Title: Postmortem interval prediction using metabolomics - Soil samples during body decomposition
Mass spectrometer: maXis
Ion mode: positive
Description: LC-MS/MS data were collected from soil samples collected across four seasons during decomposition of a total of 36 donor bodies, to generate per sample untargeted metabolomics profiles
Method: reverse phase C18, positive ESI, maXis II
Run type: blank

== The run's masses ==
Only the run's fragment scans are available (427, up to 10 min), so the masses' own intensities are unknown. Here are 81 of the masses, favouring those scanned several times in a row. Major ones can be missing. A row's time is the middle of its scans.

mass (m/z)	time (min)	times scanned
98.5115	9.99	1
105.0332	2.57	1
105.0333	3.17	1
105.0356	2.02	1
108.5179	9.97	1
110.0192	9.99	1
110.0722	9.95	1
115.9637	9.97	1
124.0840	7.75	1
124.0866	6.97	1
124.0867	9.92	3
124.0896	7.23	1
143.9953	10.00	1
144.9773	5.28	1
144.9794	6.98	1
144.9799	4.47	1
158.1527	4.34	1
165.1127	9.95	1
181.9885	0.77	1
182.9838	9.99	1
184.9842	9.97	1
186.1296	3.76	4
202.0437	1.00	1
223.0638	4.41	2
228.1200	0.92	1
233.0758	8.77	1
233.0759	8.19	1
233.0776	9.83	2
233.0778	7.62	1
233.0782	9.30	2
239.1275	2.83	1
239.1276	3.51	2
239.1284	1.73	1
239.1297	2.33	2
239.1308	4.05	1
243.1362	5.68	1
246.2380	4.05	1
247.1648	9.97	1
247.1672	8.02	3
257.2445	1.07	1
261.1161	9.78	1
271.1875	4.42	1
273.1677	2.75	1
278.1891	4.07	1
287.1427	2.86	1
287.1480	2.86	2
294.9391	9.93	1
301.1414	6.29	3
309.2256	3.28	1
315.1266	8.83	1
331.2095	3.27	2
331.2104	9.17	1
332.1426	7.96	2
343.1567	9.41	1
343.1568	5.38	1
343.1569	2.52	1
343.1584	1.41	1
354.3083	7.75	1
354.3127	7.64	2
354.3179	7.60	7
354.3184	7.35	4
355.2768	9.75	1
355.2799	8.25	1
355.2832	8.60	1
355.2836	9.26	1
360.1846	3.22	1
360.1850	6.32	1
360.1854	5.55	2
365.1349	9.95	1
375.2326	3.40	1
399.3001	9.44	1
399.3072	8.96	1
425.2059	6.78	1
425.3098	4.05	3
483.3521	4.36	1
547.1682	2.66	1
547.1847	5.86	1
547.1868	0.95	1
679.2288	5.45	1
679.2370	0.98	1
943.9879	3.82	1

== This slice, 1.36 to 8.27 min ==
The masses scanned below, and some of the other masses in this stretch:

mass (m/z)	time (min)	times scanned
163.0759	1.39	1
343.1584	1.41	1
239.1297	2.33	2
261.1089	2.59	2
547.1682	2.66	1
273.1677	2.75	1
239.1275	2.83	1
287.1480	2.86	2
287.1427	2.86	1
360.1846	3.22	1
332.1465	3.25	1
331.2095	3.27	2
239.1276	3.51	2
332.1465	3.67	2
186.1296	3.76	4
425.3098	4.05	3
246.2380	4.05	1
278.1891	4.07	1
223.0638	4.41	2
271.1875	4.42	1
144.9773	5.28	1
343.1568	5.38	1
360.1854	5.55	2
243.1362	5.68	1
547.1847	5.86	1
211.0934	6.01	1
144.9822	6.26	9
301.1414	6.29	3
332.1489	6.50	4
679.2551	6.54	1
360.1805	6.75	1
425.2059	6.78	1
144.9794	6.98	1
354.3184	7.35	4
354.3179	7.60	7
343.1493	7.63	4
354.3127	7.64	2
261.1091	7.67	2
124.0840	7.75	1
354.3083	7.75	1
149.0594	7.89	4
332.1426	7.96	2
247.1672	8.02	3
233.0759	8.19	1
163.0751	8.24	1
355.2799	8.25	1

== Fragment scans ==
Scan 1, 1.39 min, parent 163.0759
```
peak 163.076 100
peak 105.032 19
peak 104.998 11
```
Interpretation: Composition C10H11O2+; not identified further.
Ranked candidates:
- Benzoylacetone, CC(=O)CC(=O)c1ccccc1 as [M+H]+ (16%)
- Allyl benzoate, C=CCOC(=O)c1ccccc1 as [M+H]+ (16%)
- 3-hydroxypropyl benzoate, O=C(OCCCO)c1ccccc1 as [M+H-H2O]+ (5%)
- not listed (63%)
Peak assignments:
- m/z 105.032 C7H5O+
- m/z 163.076 C10H11O2+ precursor

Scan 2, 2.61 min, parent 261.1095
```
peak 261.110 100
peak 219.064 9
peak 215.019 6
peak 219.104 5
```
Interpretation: Ion C13H18NaO4+, likely [M+Na]+ of C13H18O4; structure open. Likely class: Benzene and substituted derivatives. This ion alone may not settle the call.
Peak assignments:
- m/z 219.064 C10H12NaO4+
- m/z 219.104 C13H15O3+
- m/z 261.110 C13H18NaO4+ precursor

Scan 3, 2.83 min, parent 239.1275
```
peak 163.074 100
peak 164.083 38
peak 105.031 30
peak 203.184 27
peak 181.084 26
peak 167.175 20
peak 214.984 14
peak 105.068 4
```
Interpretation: Ion C13H19O4+, likely [M+H]+ of C13H18O4; structure open. Likely class: Benzene and substituted derivatives.
Peak assignments:
- m/z 163.074 C10H11O2+
- m/z 181.084 C10H13O3+

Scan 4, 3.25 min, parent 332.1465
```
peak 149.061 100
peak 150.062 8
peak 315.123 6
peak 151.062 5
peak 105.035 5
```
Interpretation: Best structure, with high confidence: Diethylene glycol dibenzoate, O=C(OCCOCCOC(=O)c1ccccc1)c1ccccc1 (C18H18O5, [M+NH4]+). Likely class: Benzene and substituted derivatives.
Ranked candidates for C18H18O5 [M+NH4]+:
- Diethylene glycol dibenzoate, O=C(OCCOCCOC(=O)c1ccccc1)c1ccccc1 (96%)
- not listed (4%)
Peak assignments:
- m/z 149.061 C9H9O2+ (*CCOC(=O)c1ccccc1)
- m/z 315.123 C18H19O5+

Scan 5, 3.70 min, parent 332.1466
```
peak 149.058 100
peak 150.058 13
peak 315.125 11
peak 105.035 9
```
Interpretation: Best structure, with high confidence: Diethylene glycol dibenzoate, O=C(OCCOCCOC(=O)c1ccccc1)c1ccccc1 (C18H18O5, [M+NH4]+). Likely class: Benzene and substituted derivatives.
Ranked candidates for C18H18O5 [M+NH4]+:
- Diethylene glycol dibenzoate, O=C(OCCOCCOC(=O)c1ccccc1)c1ccccc1 (95%)
- not listed (5%)
Peak assignments:
- m/z 105.035 C7H5O+ benzoyl
- m/z 149.058 C9H9O2+ (*CCOC(=O)c1ccccc1)
- m/z 315.125 C18H19O5+

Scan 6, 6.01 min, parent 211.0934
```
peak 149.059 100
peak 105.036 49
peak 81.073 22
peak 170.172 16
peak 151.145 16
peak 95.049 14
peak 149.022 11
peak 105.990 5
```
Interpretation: Tentatively 2-(2-Hydroxyethoxy)ethyl benzoate, O=C(OCCOCCO)c1ccccc1 (C11H14O4, [M+H]+). Likely class: Benzene and substituted derivatives. A better scan would help confirm this.
Ranked candidates for C11H14O4 [M+H]+:
- 2-(2-Hydroxyethoxy)ethyl benzoate, O=C(OCCOCCO)c1ccccc1 (69%)
- not listed (31%)
Peak assignments:
- m/z 95.049 C6H7O+
- m/z 149.022 C8H5O3+
- m/z 149.059 C9H9O2+

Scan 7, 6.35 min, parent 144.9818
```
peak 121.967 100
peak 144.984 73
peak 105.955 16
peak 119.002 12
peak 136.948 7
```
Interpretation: Composition C5H2N2NaS+; not identified further. A better scan would help confirm this. Much of the strong signal is not assigned to this ion.

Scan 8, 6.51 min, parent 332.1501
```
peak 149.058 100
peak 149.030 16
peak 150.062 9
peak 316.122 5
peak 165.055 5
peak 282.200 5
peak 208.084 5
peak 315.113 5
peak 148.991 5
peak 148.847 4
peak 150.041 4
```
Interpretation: Ion C18H22NO5+, likely [M+NH4]+ of C18H18O5; structure open.
Ranked candidates for C18H18O5 [M+NH4]+:
- Diethylene glycol dibenzoate, O=C(OCCOCCOC(=O)c1ccccc1)c1ccccc1 (38%)
- not listed (62%)
Peak assignments:
- m/z 149.058 C9H9O2+
- m/z 150.041 C4H8NO5+
- m/z 165.055 C9H9O3+

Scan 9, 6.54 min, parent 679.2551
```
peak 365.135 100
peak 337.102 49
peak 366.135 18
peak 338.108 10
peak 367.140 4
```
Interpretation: Ranked ion formulas (unconfirmed): C31H44NaO15+, score 0.10. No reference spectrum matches.

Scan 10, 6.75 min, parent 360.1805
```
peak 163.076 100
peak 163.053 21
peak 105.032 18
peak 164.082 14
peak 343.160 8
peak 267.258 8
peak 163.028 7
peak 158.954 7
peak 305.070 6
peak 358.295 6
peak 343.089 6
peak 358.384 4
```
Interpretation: Likely Di(propylene glycol) dibenzoate, CC(COCC(C)OC(=O)c1ccccc1)OC(=O)c1ccccc1 or a close isomer (C20H22O5, [M+NH4]+). Likely class: Benzene and substituted derivatives.
Ranked candidates for C20H22O5 [M+NH4]+:
- Di(propylene glycol) dibenzoate, CC(COCC(C)OC(=O)c1ccccc1)OC(=O)c1ccccc1 (49%)
- 2-(2-benzoyloxypropoxy)propyl benzoate, CC(COC(=O)c1ccccc1)OCC(C)OC(=O)c1ccccc1 (21%)
- 2-(1-benzoyloxypropan-2-yloxy)propyl benzoate, CC(COC(=O)c1ccccc1)OC(C)COC(=O)c1ccccc1 (11%)
- 3-(3-benzoyloxypropoxy)propyl benzoate, O=C(OCCCOCCCOC(=O)c1ccccc1)c1ccccc1 (9%)
- not listed (10%)
Peak assignments:
- m/z 105.032 C7H5O+
- m/z 163.053 C13H7+
- m/z 163.076 C10H11O2+

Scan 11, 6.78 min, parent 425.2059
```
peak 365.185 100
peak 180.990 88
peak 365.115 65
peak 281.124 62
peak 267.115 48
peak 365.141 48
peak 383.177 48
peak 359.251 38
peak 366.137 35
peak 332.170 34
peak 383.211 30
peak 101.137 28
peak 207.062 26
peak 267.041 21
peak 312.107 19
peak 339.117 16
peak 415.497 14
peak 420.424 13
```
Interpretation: Losses from the precursor: C3H9N to 366.137, C2H4O2 to 365.185. No formula scored well. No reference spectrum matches.

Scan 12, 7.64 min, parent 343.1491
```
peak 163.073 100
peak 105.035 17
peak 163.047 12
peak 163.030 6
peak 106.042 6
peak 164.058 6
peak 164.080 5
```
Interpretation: Tentative composition C20H23O5+. A better scan would help confirm this. Much of the strong signal is not assigned to this ion.

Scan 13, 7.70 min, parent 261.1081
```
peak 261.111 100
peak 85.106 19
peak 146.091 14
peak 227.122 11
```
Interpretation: Tentative composition C13H18NaO4+. A better scan would help confirm this.

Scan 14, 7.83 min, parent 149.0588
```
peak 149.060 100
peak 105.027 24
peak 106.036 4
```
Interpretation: Tentative composition C9H9O2+. Possibly formed in the source.

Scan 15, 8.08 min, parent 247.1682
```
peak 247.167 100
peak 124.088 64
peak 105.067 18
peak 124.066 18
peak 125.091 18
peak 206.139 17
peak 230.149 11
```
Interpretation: Tentative composition C16H23O2+. A better scan would help confirm this.

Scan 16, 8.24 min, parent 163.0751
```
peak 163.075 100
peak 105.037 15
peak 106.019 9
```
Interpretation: Composition C10H11O2+; not identified further. A better scan would help confirm this.

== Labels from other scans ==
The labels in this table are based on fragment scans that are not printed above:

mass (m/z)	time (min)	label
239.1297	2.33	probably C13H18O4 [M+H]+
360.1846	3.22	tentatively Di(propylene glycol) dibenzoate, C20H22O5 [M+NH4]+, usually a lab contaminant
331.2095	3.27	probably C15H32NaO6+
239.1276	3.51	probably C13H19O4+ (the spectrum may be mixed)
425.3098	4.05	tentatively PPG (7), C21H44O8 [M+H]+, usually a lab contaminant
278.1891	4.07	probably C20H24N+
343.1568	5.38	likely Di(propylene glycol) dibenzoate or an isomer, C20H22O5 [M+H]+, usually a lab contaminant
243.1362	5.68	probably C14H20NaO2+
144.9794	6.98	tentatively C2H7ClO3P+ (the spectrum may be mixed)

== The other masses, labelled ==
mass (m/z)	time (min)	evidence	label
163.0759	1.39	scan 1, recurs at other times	C10H11O2+ (perhaps background, or a peak's tail)
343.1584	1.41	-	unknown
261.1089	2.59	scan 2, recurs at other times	probably C13H18O4 [M+Na]+ (perhaps background, or a peak's tail)
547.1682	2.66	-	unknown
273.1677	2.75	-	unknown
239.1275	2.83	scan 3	probably C13H18O4 [M+H]+
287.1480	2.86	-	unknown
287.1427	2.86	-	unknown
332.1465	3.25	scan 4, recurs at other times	Diethylene glycol dibenzoate, C18H18O5 [M+NH4]+, usually a lab contaminant (perhaps background, or a peak's tail)
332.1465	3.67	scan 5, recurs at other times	Diethylene glycol dibenzoate, C18H18O5 [M+NH4]+, usually a lab contaminant (perhaps background, or a peak's tail)
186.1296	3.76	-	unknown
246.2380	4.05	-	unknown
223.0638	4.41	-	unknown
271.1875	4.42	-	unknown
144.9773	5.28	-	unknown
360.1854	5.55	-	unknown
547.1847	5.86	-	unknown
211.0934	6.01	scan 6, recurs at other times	tentatively 2-(2-Hydroxyethoxy)ethyl benzoate, C11H14O4 [M+H]+, usually a lab contaminant (perhaps background, or a peak's tail)
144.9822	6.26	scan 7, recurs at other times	probably C5H2N2NaS+ (the spectrum may be mixed) (perhaps background, or a peak's tail)
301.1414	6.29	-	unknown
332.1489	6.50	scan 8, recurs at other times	probably C18H18O5 [M+NH4]+ (perhaps background, or a peak's tail)
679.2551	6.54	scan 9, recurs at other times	unknown (perhaps background, or a peak's tail)
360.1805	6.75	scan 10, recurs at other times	likely Di(propylene glycol) dibenzoate or an isomer, C20H22O5 [M+NH4]+, usually a lab contaminant (perhaps background, or a peak's tail)
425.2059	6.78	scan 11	unknown
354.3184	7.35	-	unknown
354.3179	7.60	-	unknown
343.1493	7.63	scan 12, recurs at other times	tentatively C20H23O5+ (the spectrum may be mixed) (perhaps background, or a peak's tail)
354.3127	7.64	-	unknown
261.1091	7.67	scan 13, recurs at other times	tentatively C13H18NaO4+ (perhaps background, or a peak's tail)
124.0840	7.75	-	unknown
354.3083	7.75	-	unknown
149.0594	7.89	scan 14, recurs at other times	tentatively C9H9O2+ (perhaps background, or a peak's tail)
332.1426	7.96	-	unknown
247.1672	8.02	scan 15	tentatively C16H23O2+
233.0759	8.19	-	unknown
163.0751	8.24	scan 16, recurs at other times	probably C10H11O2+ (perhaps background, or a peak's tail)
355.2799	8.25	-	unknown